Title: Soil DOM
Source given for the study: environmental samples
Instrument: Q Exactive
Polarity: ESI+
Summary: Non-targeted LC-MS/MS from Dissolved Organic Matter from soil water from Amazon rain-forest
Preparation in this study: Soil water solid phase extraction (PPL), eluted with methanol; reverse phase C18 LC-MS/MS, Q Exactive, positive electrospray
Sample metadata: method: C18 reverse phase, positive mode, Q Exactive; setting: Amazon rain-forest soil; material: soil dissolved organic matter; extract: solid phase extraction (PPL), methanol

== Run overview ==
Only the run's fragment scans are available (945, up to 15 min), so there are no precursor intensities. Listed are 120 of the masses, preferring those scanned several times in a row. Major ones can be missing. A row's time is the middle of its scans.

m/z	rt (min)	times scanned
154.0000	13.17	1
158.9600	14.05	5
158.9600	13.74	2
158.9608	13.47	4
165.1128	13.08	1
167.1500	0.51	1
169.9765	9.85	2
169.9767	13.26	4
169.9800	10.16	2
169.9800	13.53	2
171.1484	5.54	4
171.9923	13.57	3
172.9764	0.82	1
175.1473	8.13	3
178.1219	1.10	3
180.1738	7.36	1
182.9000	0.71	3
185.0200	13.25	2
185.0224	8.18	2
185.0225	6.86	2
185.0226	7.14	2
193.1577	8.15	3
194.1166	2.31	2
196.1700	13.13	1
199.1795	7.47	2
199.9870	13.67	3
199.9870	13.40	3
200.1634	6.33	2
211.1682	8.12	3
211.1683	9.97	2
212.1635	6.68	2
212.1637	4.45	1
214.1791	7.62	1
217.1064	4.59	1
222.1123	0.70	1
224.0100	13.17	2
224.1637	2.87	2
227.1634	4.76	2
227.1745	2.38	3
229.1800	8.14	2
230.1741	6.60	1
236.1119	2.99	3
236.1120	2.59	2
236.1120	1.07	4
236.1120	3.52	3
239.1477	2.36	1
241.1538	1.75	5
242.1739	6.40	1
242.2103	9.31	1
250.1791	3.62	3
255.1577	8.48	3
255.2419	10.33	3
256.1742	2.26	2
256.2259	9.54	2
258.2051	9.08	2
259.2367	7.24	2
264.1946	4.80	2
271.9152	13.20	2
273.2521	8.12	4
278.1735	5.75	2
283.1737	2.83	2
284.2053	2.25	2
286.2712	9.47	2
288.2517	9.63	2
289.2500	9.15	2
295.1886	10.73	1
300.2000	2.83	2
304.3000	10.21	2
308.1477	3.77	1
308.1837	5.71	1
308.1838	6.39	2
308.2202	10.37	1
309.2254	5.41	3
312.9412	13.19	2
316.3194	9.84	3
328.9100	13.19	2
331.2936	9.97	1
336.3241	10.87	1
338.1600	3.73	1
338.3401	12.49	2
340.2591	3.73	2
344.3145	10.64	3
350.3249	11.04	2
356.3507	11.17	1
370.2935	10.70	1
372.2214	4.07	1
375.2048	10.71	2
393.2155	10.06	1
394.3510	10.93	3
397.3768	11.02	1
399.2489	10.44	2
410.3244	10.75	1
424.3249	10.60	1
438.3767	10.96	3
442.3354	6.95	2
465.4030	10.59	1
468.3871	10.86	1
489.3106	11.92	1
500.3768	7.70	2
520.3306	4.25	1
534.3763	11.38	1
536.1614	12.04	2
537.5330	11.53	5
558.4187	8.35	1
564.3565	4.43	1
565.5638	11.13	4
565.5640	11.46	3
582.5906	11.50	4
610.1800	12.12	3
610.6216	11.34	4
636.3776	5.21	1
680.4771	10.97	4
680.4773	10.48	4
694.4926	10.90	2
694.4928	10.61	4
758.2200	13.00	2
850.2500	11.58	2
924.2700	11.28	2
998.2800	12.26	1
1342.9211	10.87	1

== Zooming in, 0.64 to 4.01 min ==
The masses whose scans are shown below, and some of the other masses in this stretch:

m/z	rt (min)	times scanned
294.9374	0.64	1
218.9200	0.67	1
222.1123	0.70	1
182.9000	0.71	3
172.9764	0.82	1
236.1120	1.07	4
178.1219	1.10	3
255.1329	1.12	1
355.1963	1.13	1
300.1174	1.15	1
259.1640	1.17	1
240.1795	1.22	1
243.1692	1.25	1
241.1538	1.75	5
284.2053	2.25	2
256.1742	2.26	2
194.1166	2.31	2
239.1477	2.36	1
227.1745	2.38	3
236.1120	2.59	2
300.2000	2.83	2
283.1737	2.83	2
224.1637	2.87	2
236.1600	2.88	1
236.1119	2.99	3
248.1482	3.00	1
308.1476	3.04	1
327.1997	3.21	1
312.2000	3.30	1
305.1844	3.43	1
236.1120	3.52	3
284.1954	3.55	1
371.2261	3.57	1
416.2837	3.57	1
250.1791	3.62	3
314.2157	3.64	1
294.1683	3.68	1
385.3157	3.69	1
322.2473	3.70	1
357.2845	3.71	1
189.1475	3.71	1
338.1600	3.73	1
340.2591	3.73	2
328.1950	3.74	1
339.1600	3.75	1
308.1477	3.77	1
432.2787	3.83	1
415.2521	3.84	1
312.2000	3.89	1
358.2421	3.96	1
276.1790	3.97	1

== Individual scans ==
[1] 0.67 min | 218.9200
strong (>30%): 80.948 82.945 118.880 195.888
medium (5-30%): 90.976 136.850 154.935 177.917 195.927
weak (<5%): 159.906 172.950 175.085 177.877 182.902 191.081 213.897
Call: Likely inorganic or metal-containing ion. Estimated probability 0.80.

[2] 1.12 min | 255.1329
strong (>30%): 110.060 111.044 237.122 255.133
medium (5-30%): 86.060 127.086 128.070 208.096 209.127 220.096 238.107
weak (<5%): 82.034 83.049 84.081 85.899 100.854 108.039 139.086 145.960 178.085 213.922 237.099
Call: Composition C12H19N2O4+; not identified further. Estimated probability 1.00.
Annotated peaks: 83.049: C5H7O+ (loss of C7H12N2O3); 86.060: C4H8NO+ (loss of C8H11NO3); 110.060: C6H8NO+ (loss of C6H11NO3); 111.044: C6H7O2+ (loss of C6H12N2O2); 127.086: C6H11N2O+ (loss of C6H8O3); 128.070: C6H10NO2+ (loss of C6H9NO2); 139.086: C7H11N2O+ (loss of C5H8O3); 178.085: C10H12NO2+ (loss of C2H7NO2); 208.096: C11H14NO3+ (loss of CH5NO); 209.127: C11H17N2O2+ (loss of CH2O2); 220.096: C12H14NO3+ (loss of H2O + NH3); 237.122: C12H17N2O3+ (loss of H2O); 238.107: C12H16NO4+ (loss of NH3); 255.133: precursor

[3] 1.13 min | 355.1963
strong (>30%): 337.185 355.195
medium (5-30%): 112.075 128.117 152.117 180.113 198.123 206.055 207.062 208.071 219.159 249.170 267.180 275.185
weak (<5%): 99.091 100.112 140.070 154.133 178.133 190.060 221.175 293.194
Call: Tentative composition C16H27N4O5+. Estimated probability 0.63.
Annotated peaks: 100.112: C6H14N+; 112.075: C6H10NO+; 128.117: C6H14N3+; 140.070: C7H10NO2+; 152.117: C8H14N3+; 154.133: C8H16N3+; 178.133: C10H16N3+ (loss of C6H11NO5); 180.113: C9H14N3O+ (loss of C7H13NO4); 190.060: C9H8N3O2+; 198.123: C9H16N3O2+ (loss of C7H11NO3); 208.071: C9H10N3O3+ (loss of C7H17NO2); 219.159: C12H19N4+ (loss of C4H8O5); 221.175: C12H21N4+ (loss of C4H6O5); 267.180: C13H23N4O2+ (loss of C3H4O3); 337.185: C16H25N4O4+ (loss of H2O); 355.195: precursor

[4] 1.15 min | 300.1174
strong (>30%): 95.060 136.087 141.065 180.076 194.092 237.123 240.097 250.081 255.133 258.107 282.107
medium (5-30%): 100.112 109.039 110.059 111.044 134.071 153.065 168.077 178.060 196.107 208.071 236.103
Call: Ion C12H18N3O6+, likely [M+H]+ of C12H17N3O6; structure open. Estimated probability 0.84.
Annotated peaks: 95.060: C5H7N2+; 100.112: C6H14N+; 109.039: C5H5N2O+ (loss of C7H13NO5); 110.059: C6H8NO+ (loss of C6H10N2O5); 111.044: C6H7O2+ (loss of C6H11N3O4); 134.071: C7H8N3+ (loss of C5H10O6); 136.087: C7H10N3+ (loss of C5H8O6); 141.065: C6H9N2O2+ (loss of C6H9NO4); 153.065: C7H9N2O2+ (loss of C5H9NO4); 168.077: C7H10N3O2+ (loss of C5H8O4); 178.060: C8H8N3O2+ (loss of C4H10O4); 180.076: C8H10N3O2+ (loss of C4H8O4); 194.092: C9H12N3O2+ (loss of C3H6O4); 196.107: C9H14N3O2+ (loss of C3H4O4); 208.071: C9H10N3O3+ (loss of C3H8O3); 236.103: C11H14N3O3+ (loss of CH2O2 + H2O); 240.097: C10H14N3O4+ (loss of C2H4O2); 250.081: C11H12N3O4+; 258.107: C10H16N3O5+ (loss of C2H2O); 282.107: C12H16N3O5+ (loss of H2O)
Structure candidates for C12H17N3O6 [M+H]+, most likely first: Nagstatin, CC(=O)NC1c2nc(CC(=O)O)cn2C(CO)C(O)C1O (0.19); CC(=O)Nc1cc([N+](=O)[O-])ccc1NC(CO)(CO)CO (in silico) (0.05); CC(=O)OCC(CO)(CO)Nc1ccc([N+](=O)[O-])cc1N (in silico) (0.04); something else (0.72)

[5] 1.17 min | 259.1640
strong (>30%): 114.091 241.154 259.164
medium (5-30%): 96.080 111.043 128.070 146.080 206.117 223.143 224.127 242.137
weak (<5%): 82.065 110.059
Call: Ion C12H23N2O4+, likely [M+H]+ of C12H22N2O4; structure open. Estimated probability 0.78.
Annotated peaks: 82.065: C5H8N+ (loss of C7H15NO4); 96.080: C6H10N+ (loss of C6H13NO4); 111.043: C6H7O2+ (loss of C6H16N2O2); 114.091: C6H12NO+ (loss of C6H11NO3); 128.070: C6H10NO2+ (loss of C6H13NO2); 146.080: C6H12NO3+ (loss of C6H11NO); 206.117: C12H16NO2+ (loss of 2 H2O + NH3); 223.143: C12H19N2O2+ (loss of 2 H2O); 224.127: C12H18NO3+ (loss of H2O + NH3); 241.154: C12H21N2O3+ (loss of H2O); 242.137: C12H20NO4+ (loss of NH3); 259.164: precursor

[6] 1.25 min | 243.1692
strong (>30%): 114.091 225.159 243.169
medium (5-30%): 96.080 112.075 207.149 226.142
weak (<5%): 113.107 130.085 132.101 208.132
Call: Composition C12H23N2O3+; not identified further. Estimated probability 0.99.
Annotated peaks: 96.080: C6H10N+ (loss of C6H13NO3); 112.075: C6H10NO+ (loss of C6H13NO2); 114.091: C6H12NO+ (loss of C6H11NO2); 207.149: C12H19N2O+ (loss of 2 H2O); 225.159: C12H21N2O2+ (loss of H2O); 243.169: precursor

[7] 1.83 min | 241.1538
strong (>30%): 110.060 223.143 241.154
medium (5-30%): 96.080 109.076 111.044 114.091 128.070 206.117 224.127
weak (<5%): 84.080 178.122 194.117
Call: Composition C12H21N2O3+; not identified further. Estimated probability 1.00.
Annotated peaks: 96.080: C6H10N+ (loss of C6H11NO3); 109.076: C6H9N2+ (loss of C6H12O3); 110.060: C6H8NO+ (loss of C6H13NO2); 111.044: C6H7O2+ (loss of C6H14N2O); 114.091: C6H12NO+ (loss of C6H9NO2); 128.070: C6H10NO2+ (loss of C6H11NO); 194.117: C11H16NO2+ (loss of CH5NO); 206.117: C12H16NO2+ (loss of H2O + NH3); 223.143: C12H19N2O2+ (loss of H2O); 224.127: C12H18NO3+ (loss of NH3); 241.154: precursor

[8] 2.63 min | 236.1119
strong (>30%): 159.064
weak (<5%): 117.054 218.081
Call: C9H14O6, seen as [M+NH4]+; assigned to triacetin, CC(=O)OCC(COC(C)=O)OC(C)=O. Estimated probability 0.91.
Annotated peaks: 159.064: C7H11O4+ (loss of C2H7NO2)
Structure candidates for C9H14O6 [M+NH4]+, most likely first: triacetin, CC(=O)OCC(COC(C)=O)OC(C)=O (0.91); something else (0.09)

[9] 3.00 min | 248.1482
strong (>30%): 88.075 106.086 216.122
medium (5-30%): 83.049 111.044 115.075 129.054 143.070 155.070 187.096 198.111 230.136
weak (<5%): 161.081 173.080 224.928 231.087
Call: Ion C11H22NO5+, likely [M+H]+ of C11H21NO5; structure open. Estimated probability 1.00.
Annotated peaks: 83.049: C5H7O+ (loss of C6H15NO4); 88.075: C4H10NO+ (loss of C7H12O4); 106.086: C4H12NO2+ (loss of C7H10O3); 111.044: C6H7O2+; 115.075: C6H11O2+ (loss of C5H11NO3); 129.054: C6H9O3+ (loss of C5H13NO2); 143.070: C7H11O3+ (loss of C4H11NO2); 155.070: C8H11O3+; 161.081: C7H13O4+ (loss of C4H9NO); 187.096: C9H15O4+ (loss of C2H7NO); 198.111: C10H16NO3+; 216.122: C10H18NO4+ (loss of CH4O)
Structure candidates for C11H21NO5 [M+H]+, most likely first: 7-[bis(2-hydroxyethyl)amino]-7-oxoheptanoic acid, O=C(O)CCCCCC(=O)N(CCO)CCO (0.08); O=C(O)CCCCCC(=O)OCCNCCO (in silico) (0.06); something else (0.86)

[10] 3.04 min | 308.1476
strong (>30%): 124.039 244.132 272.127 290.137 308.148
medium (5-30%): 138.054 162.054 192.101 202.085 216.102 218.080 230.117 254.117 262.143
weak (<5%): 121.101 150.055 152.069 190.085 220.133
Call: Ion C16H22NO5+, likely [M+H]+ of C16H21NO5; structure open. Estimated probability 0.89.
Annotated peaks: 121.101: C9H13+ (loss of C7H9NO5); 124.039: C6H6NO2+ (loss of C10H16O3); 138.054: C7H8NO2+ (loss of C9H14O3); 150.055: C8H8NO2+ (loss of C8H14O3); 162.054: C9H8NO2+ (loss of C7H14O3); 192.101: C11H14NO2+ (loss of C5H8O3); 202.085: C12H12NO2+ (loss of C4H10O3); 216.102: C13H14NO2+ (loss of C3H8O3); 218.080: C12H12NO3+ (loss of C4H10O2); 230.117: C14H16NO2+ (loss of C2H6O3); 244.132: C15H18NO2+ (loss of CH2O2 + H2O); 254.117: C16H16NO2+ (loss of 3 H2O); 262.143: C15H20NO3+ (loss of CH2O2); 272.127: C16H18NO3+ (loss of 2 H2O); 290.137: C16H20NO4+ (loss of H2O); 308.148: precursor

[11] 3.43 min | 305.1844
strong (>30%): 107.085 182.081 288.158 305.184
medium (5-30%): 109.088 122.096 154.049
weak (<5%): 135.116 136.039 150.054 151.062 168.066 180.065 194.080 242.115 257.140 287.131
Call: Ion C17H25N2O3+, likely [M+H]+ of C17H24N2O3; structure open. Estimated probability 0.74.
Annotated peaks: 107.085: C8H11+ (loss of C9H14N2O3); 122.096: C8H12N+ (loss of C9H13NO3); 154.049: C7H8NO3+ (loss of C10H17N); 182.081: C9H12NO3+ (loss of C8H13N); 288.158: C17H22NO3+ (loss of NH3); 305.184: precursor

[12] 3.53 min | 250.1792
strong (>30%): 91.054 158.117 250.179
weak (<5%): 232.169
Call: Composition C15H24NO2+; not identified further. Estimated probability 0.99.
Annotated peaks: 91.054: C7H7+ (loss of C8H17NO2); 158.117: C8H16NO2+ (loss of C7H8); 250.179: precursor

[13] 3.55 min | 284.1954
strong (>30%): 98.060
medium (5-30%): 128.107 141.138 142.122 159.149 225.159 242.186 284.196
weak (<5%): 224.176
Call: Ion C14H26N3O3+, likely [M+H]+ of C14H25N3O3; structure open. Estimated probability 0.81. Likely class: Carboxylic acids and derivatives.
Annotated peaks: 98.060: C5H8NO+ (loss of C9H18N2O2); 128.107: C7H14NO+ (loss of C7H12N2O2); 141.138: C8H17N2+ (loss of C6H9NO3); 142.122: C8H16NO+ (loss of C6H10N2O2); 159.149: C8H19N2O+ (loss of C6H7NO2); 224.176: C12H22N3O+ (loss of C2H4O2); 225.159: C12H21N2O2+ (loss of C2H5NO); 242.186: C12H24N3O2+ (loss of C2H2O); 284.196: precursor
Structure candidates for C14H25N3O3 [M+H]+, most likely first: CCOCCN1CCN(C(=O)CN2CCCC2=O)CC1 (0.11); CN1C(=O)CCC1C(=O)N1CCN(CC(C)(C)O)CC1 (0.03); something else (0.86)

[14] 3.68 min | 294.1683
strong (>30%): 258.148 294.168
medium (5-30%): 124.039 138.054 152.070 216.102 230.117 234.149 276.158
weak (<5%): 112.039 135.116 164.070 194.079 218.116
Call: Composition C16H24NO4+; not identified further. Estimated probability 0.97.
Annotated peaks: 124.039: C6H6NO2+ (loss of C10H18O2); 135.116: C10H15+ (loss of C6H9NO4); 138.054: C7H8NO2+ (loss of C9H16O2); 152.070: C8H10NO2+ (loss of C8H14O2); 164.070: C9H10NO2+ (loss of C7H14O2); 216.102: C13H14NO2+; 230.117: C14H16NO2+; 234.149: C14H20NO2+ (loss of C2H4O2); 258.148: C16H20NO2+ (loss of 2 H2O); 276.158: C16H22NO3+ (loss of H2O); 294.168: precursor

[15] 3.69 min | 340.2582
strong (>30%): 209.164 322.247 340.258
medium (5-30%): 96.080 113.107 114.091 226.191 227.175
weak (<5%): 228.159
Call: Composition C18H34N3O3+; not identified further. Estimated probability 0.99. Likely class: Lactams.
Annotated peaks: 96.080: C6H10N+; 113.107: C6H13N2+; 114.091: C6H12NO+; 209.164: C12H21N2O+ (loss of C6H13NO2); 226.191: C12H24N3O+ (loss of C6H10O2); 227.175: C12H23N2O2+ (loss of C6H11NO); 322.247: C18H32N3O2+ (loss of H2O); 340.258: precursor

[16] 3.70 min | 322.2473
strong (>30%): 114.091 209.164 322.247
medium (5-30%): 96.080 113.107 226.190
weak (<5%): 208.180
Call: Tentative composition C18H32N3O2+. Estimated probability 0.83.
Annotated peaks: 96.080: C6H10N+; 113.107: C6H13N2+; 114.091: C6H12NO+; 209.164: C12H21N2O+ (loss of C6H11NO); 226.190: C12H24N3O+ (loss of C6H8O); 322.247: precursor

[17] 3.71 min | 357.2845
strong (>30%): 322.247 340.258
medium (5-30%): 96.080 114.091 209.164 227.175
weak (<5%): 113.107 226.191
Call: Composition C18H37N4O3+; not identified further. Estimated probability 0.93.
Annotated peaks: 96.080: C6H10N+; 114.091: C6H12NO+; 209.164: C12H21N2O+ (loss of C6H16N2O2); 227.175: C12H23N2O2+ (loss of C6H14N2O); 322.247: C18H32N3O2+ (loss of H2O + NH3); 340.258: C18H34N3O3+ (loss of NH3)
Structure candidates, most likely first: O=C1CCCCCNC(=O)CCCCCNC(=O)CCCCCN1 as [M+NH4]+ (0.22); NCCCCCC(=O)NCCCCCC(=O)NCCCCCC(N)=O as [M+H]+ (in silico) (0.05); something else (0.73)

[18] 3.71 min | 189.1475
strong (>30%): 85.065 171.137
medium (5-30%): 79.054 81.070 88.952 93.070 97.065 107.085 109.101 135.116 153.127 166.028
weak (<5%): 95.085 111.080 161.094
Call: Composition C10H21O3+; not identified further. Estimated probability 1.00.
Annotated peaks: 79.054: C6H7+; 81.070: C6H9+; 85.065: C5H9O+ (loss of C5H12O2); 93.070: C7H9+; 97.065: C6H9O+; 107.085: C8H11+; 109.101: C8H13+; 135.116: C10H15+ (loss of 3 H2O); 153.127: C10H17O+ (loss of 2 H2O); 171.137: C10H19O2+ (loss of H2O)

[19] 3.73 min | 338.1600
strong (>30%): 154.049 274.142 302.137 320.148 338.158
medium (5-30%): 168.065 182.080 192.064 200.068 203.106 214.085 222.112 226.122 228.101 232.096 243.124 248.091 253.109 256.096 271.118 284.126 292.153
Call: Ion C17H24NO6+, likely [M+H]+ of C17H23NO6; structure open. Estimated probability 0.98.
Annotated peaks: 154.049: C7H8NO3+ (loss of C10H16O3); 168.065: C8H10NO3+ (loss of C9H14O3); 182.080: C9H12NO3+ (loss of C8H12O3); 192.064: C10H10NO3+ (loss of C7H14O3); 203.106: C13H15O2+ (loss of C4H9NO4); 222.112: C12H16NO3+ (loss of C5H8O3); 226.122: C15H16NO+; 228.101: C14H14NO2+; 232.096: C13H14NO3+ (loss of C4H10O3); 243.124: C15H17NO2+•; 248.091: C13H14NO4+ (loss of C4H10O2); 253.109: C16H15NO2+•; 256.096: C15H14NO3+; 274.142: C16H20NO3+ (loss of CH2O2 + H2O); 284.126: C17H18NO3+ (loss of 3 H2O); 292.153: C16H22NO4+ (loss of CH2O2); 302.137: C17H20NO4+ (loss of 2 H2O); 320.148: C17H22NO5+ (loss of H2O); 338.158: precursor

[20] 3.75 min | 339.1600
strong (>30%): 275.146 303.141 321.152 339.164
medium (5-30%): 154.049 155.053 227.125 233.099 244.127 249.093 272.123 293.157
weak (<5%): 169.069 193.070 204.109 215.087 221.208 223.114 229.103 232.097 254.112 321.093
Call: Tentative composition C17H24NO6+. What was isolated is the M+1 isotope of that ion.

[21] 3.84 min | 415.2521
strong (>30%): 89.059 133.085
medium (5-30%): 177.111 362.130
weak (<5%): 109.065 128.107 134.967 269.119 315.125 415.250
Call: C18H38O10, seen as [M+H]+; assigned to Nonaethylene glycol, OCCOCCOCCOCCOCCOCCOCCOCCOCCO. Estimated probability 0.91. Likely class: Organooxygen compounds.
Annotated peaks: 89.059: C4H9O2+; 133.085: C6H13O3+; 177.111: C8H17O4+; 415.250: precursor
Structure candidates for C18H38O10 [M+H]+, most likely first: Nonaethylene glycol, OCCOCCOCCOCCOCCOCCOCCOCCOCCO (0.91); something else (0.09)

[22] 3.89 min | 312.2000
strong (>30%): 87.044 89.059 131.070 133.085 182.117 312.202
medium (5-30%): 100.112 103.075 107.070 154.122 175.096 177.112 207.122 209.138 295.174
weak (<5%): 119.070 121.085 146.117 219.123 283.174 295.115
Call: Composition C13H30NO7+; not identified further. Estimated probability 1.00.
Annotated peaks: 87.044: C4H7O2+; 89.059: C4H9O2+; 103.075: C5H11O2+; 107.070: C4H11O3+; 131.070: C6H11O3+; 133.085: C6H13O3+ (loss of C7H17NO4); 154.122: C9H16NO+; 177.112: C8H17O4+ (loss of C5H13NO3); 182.117: C10H16NO2+; 207.122: C9H19O5+ (loss of C4H11NO2); 209.138: C9H21O5+ (loss of C4H9NO2); 295.174: C13H27O7+ (loss of NH3); 312.202: precursor

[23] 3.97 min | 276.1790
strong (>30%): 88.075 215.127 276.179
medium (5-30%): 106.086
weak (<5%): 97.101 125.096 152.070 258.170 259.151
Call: Ion C13H26NO5+, likely [M+H]+ of C13H25NO5; structure open. Estimated probability 1.00.
Annotated peaks: 88.075: C4H10NO+ (loss of C9H16O4); 106.086: C4H12NO2+ (loss of C9H14O3); 125.096: C8H13O+ (loss of C5H13NO4); 215.127: C11H19O4+ (loss of C2H7NO); 276.179: precursor
Structure candidates for C13H25NO5 [M+H]+, most likely first: O=C(O)CCCCCCCC(=O)OCCNCCO (in silico) (0.20); something else (0.80)

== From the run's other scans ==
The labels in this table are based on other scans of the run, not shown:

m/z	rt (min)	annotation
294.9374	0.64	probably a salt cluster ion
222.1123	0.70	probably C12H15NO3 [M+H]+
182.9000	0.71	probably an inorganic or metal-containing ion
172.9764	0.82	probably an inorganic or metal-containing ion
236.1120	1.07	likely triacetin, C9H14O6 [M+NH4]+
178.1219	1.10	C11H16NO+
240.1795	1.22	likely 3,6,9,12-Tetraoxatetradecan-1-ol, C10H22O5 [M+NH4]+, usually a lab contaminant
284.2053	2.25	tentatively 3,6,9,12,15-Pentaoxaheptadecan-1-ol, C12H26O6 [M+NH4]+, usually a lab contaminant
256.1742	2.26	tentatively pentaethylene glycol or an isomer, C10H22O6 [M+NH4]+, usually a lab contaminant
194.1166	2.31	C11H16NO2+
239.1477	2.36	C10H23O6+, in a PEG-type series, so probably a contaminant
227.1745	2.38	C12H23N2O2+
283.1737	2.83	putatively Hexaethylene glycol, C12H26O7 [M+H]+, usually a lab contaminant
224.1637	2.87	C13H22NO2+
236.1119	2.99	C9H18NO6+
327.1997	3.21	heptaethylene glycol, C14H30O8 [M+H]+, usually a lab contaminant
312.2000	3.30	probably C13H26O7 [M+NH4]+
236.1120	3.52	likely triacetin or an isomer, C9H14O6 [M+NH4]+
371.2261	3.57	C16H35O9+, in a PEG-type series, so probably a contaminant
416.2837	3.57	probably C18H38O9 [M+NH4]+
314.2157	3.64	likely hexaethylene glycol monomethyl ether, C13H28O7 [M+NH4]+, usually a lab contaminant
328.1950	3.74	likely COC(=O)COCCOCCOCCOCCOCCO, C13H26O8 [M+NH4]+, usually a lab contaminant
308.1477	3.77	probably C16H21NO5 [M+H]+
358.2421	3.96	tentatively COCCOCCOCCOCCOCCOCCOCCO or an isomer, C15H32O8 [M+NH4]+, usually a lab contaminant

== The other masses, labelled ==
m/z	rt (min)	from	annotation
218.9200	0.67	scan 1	probably an inorganic or metal-containing ion
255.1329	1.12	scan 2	C12H19N2O4+
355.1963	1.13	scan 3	tentatively C16H27N4O5+
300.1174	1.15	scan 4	probably C12H17N3O6 [M+H]+
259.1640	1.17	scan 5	probably C12H22N2O4 [M+H]+
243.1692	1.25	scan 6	C12H23N2O3+
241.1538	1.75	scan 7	C12H21N2O3+
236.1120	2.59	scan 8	triacetin, C9H14O6 [M+NH4]+
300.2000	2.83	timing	probably [M+NH4]+ of the molecule that gives 283.1737 (putatively Hexaethylene glycol), usually a lab contaminant
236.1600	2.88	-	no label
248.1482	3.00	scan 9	probably C11H21NO5 [M+H]+
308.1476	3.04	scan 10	probably C16H21NO5 [M+H]+
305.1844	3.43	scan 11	probably C17H24N2O3 [M+H]+
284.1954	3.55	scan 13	probably C14H25N3O3 [M+H]+
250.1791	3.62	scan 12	C15H24NO2+
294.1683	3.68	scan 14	C16H24NO4+
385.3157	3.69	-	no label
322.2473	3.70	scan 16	tentatively C18H32N3O2+
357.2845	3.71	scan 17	C18H37N4O3+
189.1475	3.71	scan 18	C10H21O3+
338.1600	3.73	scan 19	probably C17H23NO6 [M+H]+
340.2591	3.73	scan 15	C18H34N3O3+
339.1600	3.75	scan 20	perhaps an isotope peak of C17H24NO6+
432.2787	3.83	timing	probably [M+NH4]+ of the molecule that gives 415.2521 (Nonaethylene glycol), usually a lab contaminant
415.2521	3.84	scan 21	Nonaethylene glycol, C18H38O10 [M+H]+, usually a lab contaminant
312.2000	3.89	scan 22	C13H30NO7+
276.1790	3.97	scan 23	probably C13H25NO5 [M+H]+

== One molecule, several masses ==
- At 2.83 min, 2 masses probably come from one molecule, putatively Hexaethylene glycol (C12H26O7), usually a lab contaminant: 283.1737 [M+H]+ and 300.2000 [M+NH4]+.
- At 3.84 min, 2 masses probably come from one molecule, Nonaethylene glycol (C18H38O10), usually a lab contaminant: 415.2521 [M+H]+ and 432.2787 [M+NH4]+.